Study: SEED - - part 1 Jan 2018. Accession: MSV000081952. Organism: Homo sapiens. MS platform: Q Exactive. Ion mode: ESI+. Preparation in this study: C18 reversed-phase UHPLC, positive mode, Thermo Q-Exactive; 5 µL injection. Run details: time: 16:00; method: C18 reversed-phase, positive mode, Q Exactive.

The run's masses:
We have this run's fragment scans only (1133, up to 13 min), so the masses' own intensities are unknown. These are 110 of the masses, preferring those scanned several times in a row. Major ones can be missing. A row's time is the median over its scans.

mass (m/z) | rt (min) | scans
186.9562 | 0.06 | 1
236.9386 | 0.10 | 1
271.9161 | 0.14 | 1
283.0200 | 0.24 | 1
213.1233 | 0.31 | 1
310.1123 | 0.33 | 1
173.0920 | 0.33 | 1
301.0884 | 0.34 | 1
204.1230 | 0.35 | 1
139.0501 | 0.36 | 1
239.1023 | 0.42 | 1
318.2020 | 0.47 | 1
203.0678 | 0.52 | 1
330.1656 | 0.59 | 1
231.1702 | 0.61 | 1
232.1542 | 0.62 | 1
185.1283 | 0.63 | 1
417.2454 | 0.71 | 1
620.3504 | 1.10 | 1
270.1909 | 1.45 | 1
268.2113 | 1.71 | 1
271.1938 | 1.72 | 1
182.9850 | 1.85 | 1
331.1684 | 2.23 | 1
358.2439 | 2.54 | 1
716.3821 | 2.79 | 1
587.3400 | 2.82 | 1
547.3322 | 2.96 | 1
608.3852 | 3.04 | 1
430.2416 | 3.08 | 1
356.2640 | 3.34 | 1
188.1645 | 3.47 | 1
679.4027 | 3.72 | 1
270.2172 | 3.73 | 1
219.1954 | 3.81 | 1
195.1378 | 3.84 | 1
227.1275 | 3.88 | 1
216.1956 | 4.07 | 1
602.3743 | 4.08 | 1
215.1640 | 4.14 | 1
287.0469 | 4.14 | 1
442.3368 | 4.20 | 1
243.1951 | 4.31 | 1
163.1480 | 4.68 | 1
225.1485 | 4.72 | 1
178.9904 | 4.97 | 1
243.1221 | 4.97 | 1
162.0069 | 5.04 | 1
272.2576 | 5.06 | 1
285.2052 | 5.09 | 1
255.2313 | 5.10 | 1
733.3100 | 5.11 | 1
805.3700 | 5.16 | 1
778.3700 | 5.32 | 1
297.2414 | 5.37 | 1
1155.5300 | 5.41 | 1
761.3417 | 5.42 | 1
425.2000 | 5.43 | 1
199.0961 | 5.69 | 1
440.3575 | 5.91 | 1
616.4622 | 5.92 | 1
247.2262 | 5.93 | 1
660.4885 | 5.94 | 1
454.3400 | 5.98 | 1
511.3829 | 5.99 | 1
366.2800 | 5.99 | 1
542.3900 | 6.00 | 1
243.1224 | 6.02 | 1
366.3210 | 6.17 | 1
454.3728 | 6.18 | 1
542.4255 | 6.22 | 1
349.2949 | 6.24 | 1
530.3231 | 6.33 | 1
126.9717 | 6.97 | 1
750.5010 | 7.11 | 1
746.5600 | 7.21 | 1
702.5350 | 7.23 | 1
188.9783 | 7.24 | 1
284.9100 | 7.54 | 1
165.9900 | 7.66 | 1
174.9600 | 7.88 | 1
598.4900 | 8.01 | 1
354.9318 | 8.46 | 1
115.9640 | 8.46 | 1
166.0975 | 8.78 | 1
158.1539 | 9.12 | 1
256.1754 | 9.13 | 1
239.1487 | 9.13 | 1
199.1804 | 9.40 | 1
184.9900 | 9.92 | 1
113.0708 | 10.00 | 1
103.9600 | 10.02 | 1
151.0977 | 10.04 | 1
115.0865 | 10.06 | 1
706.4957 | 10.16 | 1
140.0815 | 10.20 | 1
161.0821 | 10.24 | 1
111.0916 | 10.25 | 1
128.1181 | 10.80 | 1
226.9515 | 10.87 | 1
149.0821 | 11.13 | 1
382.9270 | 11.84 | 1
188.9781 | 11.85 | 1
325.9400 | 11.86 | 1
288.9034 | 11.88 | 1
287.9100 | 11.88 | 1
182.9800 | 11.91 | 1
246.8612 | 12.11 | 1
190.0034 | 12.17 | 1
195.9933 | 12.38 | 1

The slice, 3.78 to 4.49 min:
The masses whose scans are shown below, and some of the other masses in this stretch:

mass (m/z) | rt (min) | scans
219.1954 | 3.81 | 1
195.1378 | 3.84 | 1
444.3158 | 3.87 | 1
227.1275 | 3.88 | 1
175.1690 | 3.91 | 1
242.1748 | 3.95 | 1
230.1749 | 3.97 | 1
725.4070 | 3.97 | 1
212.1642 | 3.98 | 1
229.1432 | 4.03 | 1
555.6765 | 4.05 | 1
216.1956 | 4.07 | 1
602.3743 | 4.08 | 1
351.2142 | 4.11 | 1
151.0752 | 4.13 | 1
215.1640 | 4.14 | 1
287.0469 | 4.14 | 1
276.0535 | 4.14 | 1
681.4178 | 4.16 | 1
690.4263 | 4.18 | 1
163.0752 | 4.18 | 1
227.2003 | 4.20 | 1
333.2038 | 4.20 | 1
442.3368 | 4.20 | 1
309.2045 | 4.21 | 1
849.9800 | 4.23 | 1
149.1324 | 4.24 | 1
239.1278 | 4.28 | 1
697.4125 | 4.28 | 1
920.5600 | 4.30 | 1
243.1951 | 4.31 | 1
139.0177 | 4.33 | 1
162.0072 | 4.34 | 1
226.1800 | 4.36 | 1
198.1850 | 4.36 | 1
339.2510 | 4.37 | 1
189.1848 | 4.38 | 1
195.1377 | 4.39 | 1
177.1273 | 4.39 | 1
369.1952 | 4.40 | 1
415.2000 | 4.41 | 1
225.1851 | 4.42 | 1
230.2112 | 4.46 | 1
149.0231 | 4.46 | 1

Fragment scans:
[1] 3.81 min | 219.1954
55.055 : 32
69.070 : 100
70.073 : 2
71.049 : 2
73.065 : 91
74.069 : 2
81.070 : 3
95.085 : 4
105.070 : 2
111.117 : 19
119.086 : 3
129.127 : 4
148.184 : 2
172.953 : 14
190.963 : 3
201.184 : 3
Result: Likely formula C12H26O3 ([M+H]+, ion C12H27O3+).
Fragment ions:
- 111.117 C8H15+
- 73.065 C4H9O+
- 69.070 C5H9+
- 55.055 C4H7+
Chance of each structure for C12H26O3 [M+H]+:
- 8-(4-hydroxybutoxy)octan-1-ol, OCCCCCCCCOCCCCO: 0.11
- not listed: 0.89

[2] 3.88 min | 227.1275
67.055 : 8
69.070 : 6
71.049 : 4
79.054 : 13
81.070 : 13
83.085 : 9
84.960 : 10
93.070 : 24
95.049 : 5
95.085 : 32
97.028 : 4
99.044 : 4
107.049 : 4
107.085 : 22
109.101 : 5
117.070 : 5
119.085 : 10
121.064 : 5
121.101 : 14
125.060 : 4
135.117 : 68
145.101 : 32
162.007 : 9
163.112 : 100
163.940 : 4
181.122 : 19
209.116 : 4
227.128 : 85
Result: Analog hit: Dodecanedioic acid | O=C(O)CCCCCCCCCCC(=O)O | [M+H]+ | delta -4.0313 | -H4. Formula C12H18O4, [M+H]+. The formula is firmer than the structure.
Fragment ions:
- 227.128 C12H19O4+ precursor
- 209.116 C12H17O3+
- 181.122 C11H17O2+
- 163.112 C11H15O+
- 145.101 C11H13+
- 135.117 C10H15+
- 125.060 C7H9O2+
- 121.101 C9H13+
- 121.064 C8H9O+
- 119.085 C9H11+
- 117.070 C9H9+
- 109.101 C8H13+
- 107.085 C8H11+
- 107.049 C7H7O+
- 97.028 C5H5O2+
- 95.085 C7H11+
- 95.049 C6H7O+
- 93.070 C7H9+
- 83.085 C6H11+
- 81.070 C6H9+
- 79.054 C6H7+
- 71.049 C4H7O+
- 69.070 C5H9+
- 67.055 C5H7+

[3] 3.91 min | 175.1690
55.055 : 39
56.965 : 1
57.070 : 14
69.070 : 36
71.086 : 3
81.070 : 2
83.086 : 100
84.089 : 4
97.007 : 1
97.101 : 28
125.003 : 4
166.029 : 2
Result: Likely formula C10H22O2 ([M+H]+, ion C10H23O2+).
Fragment ions:
- 97.101 C7H13+
- 83.086 C6H11+
- 69.070 C5H9+
- 57.070 C4H9+
- 55.055 C4H7+
Chance of each structure for C10H22O2 [M+H]+:
- 1,10-Decanediol, OCCCCCCCCCCO: 0.07
- 3,7-dimethyloctane-1,7-diol, CC(CCO)CCCC(C)(C)O: 0.04
- not listed: 0.89

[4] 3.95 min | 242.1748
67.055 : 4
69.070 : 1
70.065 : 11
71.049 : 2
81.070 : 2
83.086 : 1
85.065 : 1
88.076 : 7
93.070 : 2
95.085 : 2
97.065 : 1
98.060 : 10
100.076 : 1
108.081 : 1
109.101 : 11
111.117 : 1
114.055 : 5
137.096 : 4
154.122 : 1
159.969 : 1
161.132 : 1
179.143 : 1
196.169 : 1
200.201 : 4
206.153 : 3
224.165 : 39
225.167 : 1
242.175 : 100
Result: The ion is C13H24NO3+.
Fragment ions:
- 242.175 C13H24NO3+ precursor
- 224.165 C13H22NO2+
- 206.153 C13H20NO+
- 137.096 C9H13O+
- 114.055 C5H8NO2+
- 109.101 C8H13+
- 98.060 C5H8NO+
- 95.085 C7H11+
- 93.070 C7H9+
- 88.076 C4H10NO+
- 81.070 C6H9+
- 70.065 C4H8N+
- 67.055 C5H7+

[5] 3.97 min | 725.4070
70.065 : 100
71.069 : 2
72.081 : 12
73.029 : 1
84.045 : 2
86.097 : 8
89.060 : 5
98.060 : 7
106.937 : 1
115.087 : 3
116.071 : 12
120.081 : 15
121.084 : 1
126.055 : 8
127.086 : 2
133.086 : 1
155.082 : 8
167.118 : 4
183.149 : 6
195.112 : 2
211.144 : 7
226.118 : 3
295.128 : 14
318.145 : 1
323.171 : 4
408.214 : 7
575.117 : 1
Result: Fragments with one fitting formula: 155.082 C7H11N2O2+, 126.055 C6H8NO2+, 120.081 C8H10N+, 116.071 C5H10NO2+, 98.060 C5H8NO+, 86.097 C5H12N+, 72.081 C4H10N+, 70.065 C4H8N+. Often a marker: 120.081 (phenylalanine immonium), 70.065 (proline immonium); isomers are possible. Ranked ion formulas (unconfirmed): C33H61N2O15+, score 0.16.

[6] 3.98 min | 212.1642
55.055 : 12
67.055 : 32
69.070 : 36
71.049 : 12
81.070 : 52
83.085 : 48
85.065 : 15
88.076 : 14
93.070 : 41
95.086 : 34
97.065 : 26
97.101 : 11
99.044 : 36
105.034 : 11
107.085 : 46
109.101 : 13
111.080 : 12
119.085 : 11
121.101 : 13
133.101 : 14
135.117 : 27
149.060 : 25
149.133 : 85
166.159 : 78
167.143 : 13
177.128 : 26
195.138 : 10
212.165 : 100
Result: The ion is C12H22NO2+.
Fragment ions:
- 212.165 C12H22NO2+ precursor
- 195.138 C12H19O2+
- 177.128 C12H17O+
- 167.143 C11H19O+
- 166.159 C11H20N+
- 149.133 C11H17+
- 135.117 C10H15+
- 133.101 C10H13+
- 121.101 C9H13+
- 119.085 C9H11+
- 111.080 C7H11O+
- 109.101 C8H13+
- 107.085 C8H11+
- 105.034 C7H5O+
- 99.044 C5H7O2+
- 97.101 C7H13+
- 97.065 C6H9O+
- 95.086 C7H11+
- 93.070 C7H9+
- 88.076 C4H10NO+
- 85.065 C5H9O+
- 83.085 C6H11+
- 81.070 C6H9+
- 71.049 C4H7O+
- 69.070 C5H9+
- 67.055 C5H7+
- 55.055 C4H7+

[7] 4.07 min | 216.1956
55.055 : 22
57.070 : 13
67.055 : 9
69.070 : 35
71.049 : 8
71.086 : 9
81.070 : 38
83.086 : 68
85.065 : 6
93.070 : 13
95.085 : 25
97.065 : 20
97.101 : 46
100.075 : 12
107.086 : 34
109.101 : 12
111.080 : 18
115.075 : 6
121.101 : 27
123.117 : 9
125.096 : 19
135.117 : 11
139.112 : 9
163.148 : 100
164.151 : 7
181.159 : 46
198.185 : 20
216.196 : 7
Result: The ion is C12H26NO2+. Likely class: Fatty Acyls.
Fragment ions:
- 216.196 C12H26NO2+ precursor
- 198.185 C12H24NO+
- 181.159 C12H21O+
- 163.148 C12H19+
- 139.112 C9H15O+
- 135.117 C10H15+
- 123.117 C9H15+
- 121.101 C9H13+
- 115.075 C6H11O2+
- 111.080 C7H11O+
- 109.101 C8H13+
- 107.086 C8H11+
- 100.075 C5H10NO+
- 97.101 C7H13+
- 97.065 C6H9O+
- 95.085 C7H11+
- 93.070 C7H9+
- 85.065 C5H9O+
- 83.086 C6H11+
- 81.070 C6H9+
- 71.086 C5H11+
- 71.049 C4H7O+
- 69.070 C5H9+
- 67.055 C5H7+
- 57.070 C4H9+
- 55.055 C4H7+

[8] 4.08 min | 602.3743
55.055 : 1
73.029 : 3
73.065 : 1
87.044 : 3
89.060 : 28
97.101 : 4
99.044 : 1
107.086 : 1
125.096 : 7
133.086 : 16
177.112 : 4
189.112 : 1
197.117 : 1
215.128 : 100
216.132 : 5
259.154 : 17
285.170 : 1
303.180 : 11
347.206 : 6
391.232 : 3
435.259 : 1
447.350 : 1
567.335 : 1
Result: Likely formula C27H52O13 ([M+NH4]+, ion C27H56NO13+).
Fragment ions:
- 303.180 C15H27O6+
- 259.154 C13H23O5+
- 215.128 C11H19O4+
- 177.112 C8H17O4+
- 133.086 C6H13O3+
- 125.096 C8H13O+
- 97.101 C7H13+
- 89.060 C4H9O2+
Chance of each structure for C27H52O13 [M+NH4]+:
- O=C(O)CCCCCCCC(=O)OCCOCCOCCOCCOCCOCCOCCOCCOCCO (in silico): 0.15
- O=C(CCCCCCCC(=O)OCCOCCOCCOCCOCCO)OCCOCCOCCOCCO (in silico): 0.07
- not listed: 0.78

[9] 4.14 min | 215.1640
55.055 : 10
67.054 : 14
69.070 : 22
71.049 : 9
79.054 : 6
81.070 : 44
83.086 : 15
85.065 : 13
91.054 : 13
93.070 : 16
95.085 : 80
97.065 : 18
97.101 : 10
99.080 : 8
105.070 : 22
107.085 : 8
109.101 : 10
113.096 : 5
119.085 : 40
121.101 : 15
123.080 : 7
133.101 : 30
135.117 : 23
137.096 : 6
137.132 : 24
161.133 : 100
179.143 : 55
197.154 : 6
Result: Likely formula C12H22O3 ([M+H]+, ion C12H23O3+).
Fragment ions:
- 197.154 C12H21O2+
- 179.143 C12H19O+
- 161.133 C12H17+
- 137.132 C10H17+
- 137.096 C9H13O+
- 135.117 C10H15+
- 133.101 C10H13+
- 121.101 C9H13+
- 119.085 C9H11+
- 113.096 C7H13O+
- 109.101 C8H13+
- 107.085 C8H11+
- 105.070 C8H9+
- 99.080 C6H11O+
- 97.101 C7H13+
- 97.065 C6H9O+
- 95.085 C7H11+
- 93.070 C7H9+
- 91.054 C7H7+
- 85.065 C5H9O+
- 83.086 C6H11+
- 81.070 C6H9+
- 79.054 C6H7+
- 71.049 C4H7O+
- 69.070 C5H9+
- 67.054 C5H7+
- 55.055 C4H7+

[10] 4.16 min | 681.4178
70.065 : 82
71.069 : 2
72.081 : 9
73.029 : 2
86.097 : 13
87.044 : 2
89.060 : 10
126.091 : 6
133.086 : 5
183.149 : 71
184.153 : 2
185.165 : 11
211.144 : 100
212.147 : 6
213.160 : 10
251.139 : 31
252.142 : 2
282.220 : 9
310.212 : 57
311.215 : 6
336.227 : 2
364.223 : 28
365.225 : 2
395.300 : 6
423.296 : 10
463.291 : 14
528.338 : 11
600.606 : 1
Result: Likely formula C33H56N6O9 ([M+H]+, ion C33H57N6O9+). Likely class: Carboxylic acids and derivatives.
Fragment ions:
- 528.338 C25H46N5O7+
- 364.223 C19H30N3O4+
- 310.212 C16H28N3O3+
- 251.139 C13H19N2O3+
- 213.160 C11H21N2O2+
- 211.144 C11H19N2O2+
- 185.165 C10H21N2O+
- 183.149 C10H19N2O+
- 126.091 C7H12NO+
- 86.097 C5H12N+
- 72.081 C4H10N+
- 70.065 C4H8N+

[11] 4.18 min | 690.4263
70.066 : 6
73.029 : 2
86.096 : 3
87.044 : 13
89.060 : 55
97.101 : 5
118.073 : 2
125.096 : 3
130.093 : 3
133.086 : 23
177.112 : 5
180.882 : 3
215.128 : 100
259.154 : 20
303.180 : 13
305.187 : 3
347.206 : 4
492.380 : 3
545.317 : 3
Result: Likely formula C31H60O15 ([M+NH4]+, ion C31H64NO15+).
Fragment ions:
- 347.206 C17H31O7+
- 303.180 C15H27O6+
- 259.154 C13H23O5+
- 215.128 C11H19O4+
- 177.112 C8H17O4+
- 133.086 C6H13O3+
- 97.101 C7H13+
- 89.060 C4H9O2+
- 87.044 C4H7O2+
Chance of each structure for C31H60O15 [M+NH4]+:
- O=C(O)CCCCCCCC(=O)OCCOCCOCCOCCOCCOCCOCCOCCOCCOCCOCCO (in silico): 0.20
- not listed: 0.80

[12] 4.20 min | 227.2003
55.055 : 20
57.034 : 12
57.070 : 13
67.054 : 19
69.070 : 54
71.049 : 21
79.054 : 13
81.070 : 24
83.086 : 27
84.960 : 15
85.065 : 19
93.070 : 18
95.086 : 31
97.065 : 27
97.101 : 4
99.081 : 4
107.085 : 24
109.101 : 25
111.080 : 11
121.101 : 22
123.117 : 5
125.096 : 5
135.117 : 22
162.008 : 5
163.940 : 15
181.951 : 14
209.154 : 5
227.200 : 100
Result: The ion is C14H27O2+. Likely class: Fatty Acyls.
Fragment ions:
- 227.200 C14H27O2+ precursor
- 125.096 C8H13O+
- 123.117 C9H15+
- 121.101 C9H13+
- 111.080 C7H11O+
- 109.101 C8H13+
- 107.085 C8H11+
- 99.081 C6H11O+
- 97.101 C7H13+
- 97.065 C6H9O+
- 95.086 C7H11+
- 93.070 C7H9+
- 85.065 C5H9O+
- 83.086 C6H11+
- 81.070 C6H9+
- 79.054 C6H7+
- 71.049 C4H7O+
- 69.070 C5H9+
- 67.054 C5H7+
- 57.070 C4H9+
- 57.034 C3H5O+
- 55.055 C4H7+

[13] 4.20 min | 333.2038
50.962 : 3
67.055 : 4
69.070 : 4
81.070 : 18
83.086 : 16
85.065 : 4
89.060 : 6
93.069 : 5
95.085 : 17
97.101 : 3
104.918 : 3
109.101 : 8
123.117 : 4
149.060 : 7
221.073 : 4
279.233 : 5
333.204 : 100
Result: Fragments with one fitting formula: 123.117 C9H15+, 109.101 C8H13+, 97.101 C7H13+, 95.085 C7H11+, 93.069 C7H9+, 89.060 C4H9O2+, 85.065 C5H9O+, 83.086 C6H11+, 81.070 C6H9+, 69.070 C5H9+, 67.055 C5H7+. Often a marker: 89.060 (polyethylene glycol unit); isomers are possible. Ranked ion formulas (unconfirmed): C18H30NaO4+, score 0.17.

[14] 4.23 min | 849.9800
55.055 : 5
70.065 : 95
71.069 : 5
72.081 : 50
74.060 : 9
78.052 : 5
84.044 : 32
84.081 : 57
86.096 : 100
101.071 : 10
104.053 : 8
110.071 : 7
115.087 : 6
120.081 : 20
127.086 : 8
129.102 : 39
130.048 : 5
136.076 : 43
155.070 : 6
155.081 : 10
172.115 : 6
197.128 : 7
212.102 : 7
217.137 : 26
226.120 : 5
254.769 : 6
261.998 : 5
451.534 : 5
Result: Fragments with one fitting formula: 136.076 C8H10NO+, 129.102 C6H13N2O+, 120.081 C8H10N+, 115.087 C5H11N2O+, 110.071 C5H8N3+, 101.071 C4H9N2O+, 86.096 C5H12N+, 84.081 C5H10N+, 84.044 C4H6NO+, 74.060 C3H8NO+, 72.081 C4H10N+, 70.065 C4H8N+, 55.055 C4H7+. Often a marker: 136.076 (tyrosine immonium), 120.081 (phenylalanine immonium), 86.096 (leucine or isoleucine immonium); isomers are possible.

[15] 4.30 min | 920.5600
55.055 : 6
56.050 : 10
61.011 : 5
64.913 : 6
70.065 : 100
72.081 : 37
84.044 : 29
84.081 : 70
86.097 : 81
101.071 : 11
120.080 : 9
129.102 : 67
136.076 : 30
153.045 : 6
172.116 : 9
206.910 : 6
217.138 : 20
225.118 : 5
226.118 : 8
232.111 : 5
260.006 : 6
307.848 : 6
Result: Fragments with one fitting formula: 136.076 C8H10NO+, 129.102 C6H13N2O+, 120.080 C8H10N+, 101.071 C4H9N2O+, 86.097 C5H12N+, 84.081 C5H10N+, 84.044 C4H6NO+, 72.081 C4H10N+, 70.065 C4H8N+, 56.050 C3H6N+, 55.055 C4H7+. Often a marker: 136.076 (tyrosine immonium), 86.097 (leucine or isoleucine immonium), 84.081 (lysine or pipecolate immonium); isomers are possible.

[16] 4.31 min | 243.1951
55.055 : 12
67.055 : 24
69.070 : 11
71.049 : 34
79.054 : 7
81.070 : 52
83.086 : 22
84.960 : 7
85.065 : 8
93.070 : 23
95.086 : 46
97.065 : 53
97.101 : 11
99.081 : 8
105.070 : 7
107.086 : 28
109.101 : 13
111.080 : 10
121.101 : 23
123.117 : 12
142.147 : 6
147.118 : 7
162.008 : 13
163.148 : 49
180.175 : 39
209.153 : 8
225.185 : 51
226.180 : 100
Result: The ion is C14H27O3+.
Fragment ions:
- 225.185 C14H25O2+
- 209.153 C13H21O2+
- 163.148 C12H19+
- 147.118 C11H15+
- 123.117 C9H15+
- 121.101 C9H13+
- 111.080 C7H11O+
- 109.101 C8H13+
- 107.086 C8H11+
- 105.070 C8H9+
- 99.081 C6H11O+
- 97.101 C7H13+
- 97.065 C6H9O+
- 95.086 C7H11+
- 93.070 C7H9+
- 85.065 C5H9O+
- 83.086 C6H11+
- 81.070 C6H9+
- 79.054 C6H7+
- 71.049 C4H7O+
- 69.070 C5H9+
- 67.055 C5H7+
- 55.055 C4H7+

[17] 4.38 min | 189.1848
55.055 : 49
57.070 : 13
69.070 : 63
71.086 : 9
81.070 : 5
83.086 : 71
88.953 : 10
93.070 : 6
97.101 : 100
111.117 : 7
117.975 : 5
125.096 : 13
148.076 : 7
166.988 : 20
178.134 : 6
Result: Likely formula C11H24O2 ([M+H]+, ion C11H25O2+). Likely class: Fatty Acyls.
Fragment ions:
- 111.117 C8H15+
- 97.101 C7H13+
- 83.086 C6H11+
- 81.070 C6H9+
- 71.086 C5H11+
- 69.070 C5H9+
- 57.070 C4H9+
- 55.055 C4H7+

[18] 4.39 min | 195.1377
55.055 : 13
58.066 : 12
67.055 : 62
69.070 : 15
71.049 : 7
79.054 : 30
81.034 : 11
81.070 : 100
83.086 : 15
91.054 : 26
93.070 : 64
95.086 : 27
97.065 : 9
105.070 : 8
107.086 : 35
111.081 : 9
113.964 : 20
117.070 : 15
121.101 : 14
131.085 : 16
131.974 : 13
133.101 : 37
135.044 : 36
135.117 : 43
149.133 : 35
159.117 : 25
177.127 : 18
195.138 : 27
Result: The ion is C12H19O2+.
Fragment ions:
- 195.138 C12H19O2+ precursor
- 177.127 C12H17O+
- 159.117 C12H15+
- 149.133 C11H17+
- 135.117 C10H15+
- 133.101 C10H13+
- 131.085 C10H11+
- 121.101 C9H13+
- 117.070 C9H9+
- 111.081 C7H11O+
- 107.086 C8H11+
- 105.070 C8H9+
- 97.065 C6H9O+
- 95.086 C7H11+
- 93.070 C7H9+
- 91.054 C7H7+
- 83.086 C6H11+
- 81.070 C6H9+
- 81.034 C5H5O+
- 79.054 C6H7+
- 71.049 C4H7O+
- 69.070 C5H9+
- 67.055 C5H7+
- 55.055 C4H7+

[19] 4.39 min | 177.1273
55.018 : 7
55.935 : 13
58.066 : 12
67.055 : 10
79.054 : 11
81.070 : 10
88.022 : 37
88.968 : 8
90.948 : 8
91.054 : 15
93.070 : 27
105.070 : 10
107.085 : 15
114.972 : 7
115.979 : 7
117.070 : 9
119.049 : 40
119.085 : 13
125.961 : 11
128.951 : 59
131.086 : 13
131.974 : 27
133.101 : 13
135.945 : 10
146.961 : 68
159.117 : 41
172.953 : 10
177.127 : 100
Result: The ion is C12H17O+.

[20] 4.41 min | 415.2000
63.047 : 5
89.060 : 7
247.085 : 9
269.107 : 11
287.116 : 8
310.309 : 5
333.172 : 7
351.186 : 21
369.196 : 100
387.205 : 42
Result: Mass differences fit CO to 387.205, CH2O2 to 369.196. Fragments with one fitting formula: 89.060 C4H9O2+. Ranked ion formulas (unconfirmed): C18H31N4O5S+, score 0.19.

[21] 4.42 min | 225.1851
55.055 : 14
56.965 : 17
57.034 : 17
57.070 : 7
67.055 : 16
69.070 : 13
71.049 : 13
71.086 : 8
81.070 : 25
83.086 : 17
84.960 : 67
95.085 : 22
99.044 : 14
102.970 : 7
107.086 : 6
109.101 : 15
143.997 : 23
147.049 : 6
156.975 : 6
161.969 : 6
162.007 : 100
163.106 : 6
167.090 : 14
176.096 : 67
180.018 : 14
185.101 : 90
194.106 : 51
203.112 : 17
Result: Best ion formula, uncertain: C14H25O2+. This spectrum alone may not be enough to confirm it. Much of the strong signal is not assigned to this ion.

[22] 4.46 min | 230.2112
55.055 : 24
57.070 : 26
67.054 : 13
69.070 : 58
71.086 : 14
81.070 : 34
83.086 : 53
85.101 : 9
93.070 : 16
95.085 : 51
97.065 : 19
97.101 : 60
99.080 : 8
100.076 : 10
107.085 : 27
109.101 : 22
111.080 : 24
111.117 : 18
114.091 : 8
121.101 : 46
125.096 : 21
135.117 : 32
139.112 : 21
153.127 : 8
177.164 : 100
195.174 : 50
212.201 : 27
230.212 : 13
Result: The ion is C13H28NO2+. Likely class: Fatty Acyls.
Fragment ions:
- 230.212 C13H28NO2+ precursor
- 212.201 C13H26NO+
- 195.174 C13H23O+
- 177.164 C13H21+
- 153.127 C10H17O+
- 135.117 C10H15+
- 125.096 C8H13O+
- 121.101 C9H13+
- 114.091 C6H12NO+
- 111.117 C8H15+
- 111.080 C7H11O+
- 109.101 C8H13+
- 107.085 C8H11+
- 100.076 C5H10NO+
- 99.080 C6H11O+
- 97.101 C7H13+
- 97.065 C6H9O+
- 95.085 C7H11+
- 93.070 C7H9+
- 85.101 C6H13+
- 83.086 C6H11+
- 81.070 C6H9+
- 71.086 C5H11+
- 69.070 C5H9+
- 67.054 C5H7+
- 57.070 C4H9+
- 55.055 C4H7+

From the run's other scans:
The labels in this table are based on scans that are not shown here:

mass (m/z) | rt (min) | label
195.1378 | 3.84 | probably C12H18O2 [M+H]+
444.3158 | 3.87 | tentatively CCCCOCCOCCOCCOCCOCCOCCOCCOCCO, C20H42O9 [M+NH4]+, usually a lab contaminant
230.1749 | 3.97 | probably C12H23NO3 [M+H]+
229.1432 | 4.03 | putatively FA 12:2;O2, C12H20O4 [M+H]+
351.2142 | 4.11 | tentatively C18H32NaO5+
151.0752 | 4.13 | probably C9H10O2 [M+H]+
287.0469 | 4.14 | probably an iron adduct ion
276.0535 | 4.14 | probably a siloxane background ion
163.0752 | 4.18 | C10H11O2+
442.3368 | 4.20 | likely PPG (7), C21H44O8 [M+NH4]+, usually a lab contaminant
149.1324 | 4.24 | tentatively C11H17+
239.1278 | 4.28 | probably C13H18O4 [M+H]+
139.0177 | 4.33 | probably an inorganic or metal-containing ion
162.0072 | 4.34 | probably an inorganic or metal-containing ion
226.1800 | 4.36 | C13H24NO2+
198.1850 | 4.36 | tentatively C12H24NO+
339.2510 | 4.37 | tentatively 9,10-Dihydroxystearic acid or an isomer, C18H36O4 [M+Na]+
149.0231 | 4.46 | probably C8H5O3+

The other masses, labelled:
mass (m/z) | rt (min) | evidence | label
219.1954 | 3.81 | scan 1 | probably C12H26O3 [M+H]+
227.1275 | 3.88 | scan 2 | probably C12H18O4 [M+H]+
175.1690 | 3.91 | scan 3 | probably C10H22O2 [M+H]+
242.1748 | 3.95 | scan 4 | C13H24NO3+
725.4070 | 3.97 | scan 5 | no label
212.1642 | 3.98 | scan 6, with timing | probably [M+H-H2O]+ of the molecule that gives 230.1749 (C12H23NO3)
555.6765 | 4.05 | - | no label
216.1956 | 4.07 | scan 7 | C12H26NO2+
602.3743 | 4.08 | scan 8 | probably C27H52O13 [M+NH4]+
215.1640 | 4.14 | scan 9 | probably C12H22O3 [M+H]+
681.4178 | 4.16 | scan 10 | probably C33H56N6O9 [M+H]+
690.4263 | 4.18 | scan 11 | probably C31H60O15 [M+NH4]+
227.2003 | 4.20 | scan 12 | C14H27O2+
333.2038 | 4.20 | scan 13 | no label
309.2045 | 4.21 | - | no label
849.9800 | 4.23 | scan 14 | no label
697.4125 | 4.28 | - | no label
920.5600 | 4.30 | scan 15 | no label
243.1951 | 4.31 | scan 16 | C14H27O3+
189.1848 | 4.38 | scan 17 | probably C11H24O2 [M+H]+
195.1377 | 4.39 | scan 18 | C12H19O2+
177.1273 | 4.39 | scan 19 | probably C12H17O+
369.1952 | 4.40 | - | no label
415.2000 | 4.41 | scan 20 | no label
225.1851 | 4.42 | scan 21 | tentatively C14H25O2+ (the spectrum may be mixed)
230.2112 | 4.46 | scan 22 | C13H28NO2+

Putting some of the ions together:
- At 3.97 min, 2 masses probably come from one molecule, C12H23NO3: 230.1749 [M+H]+ and 212.1642 [M+H-H2O]+.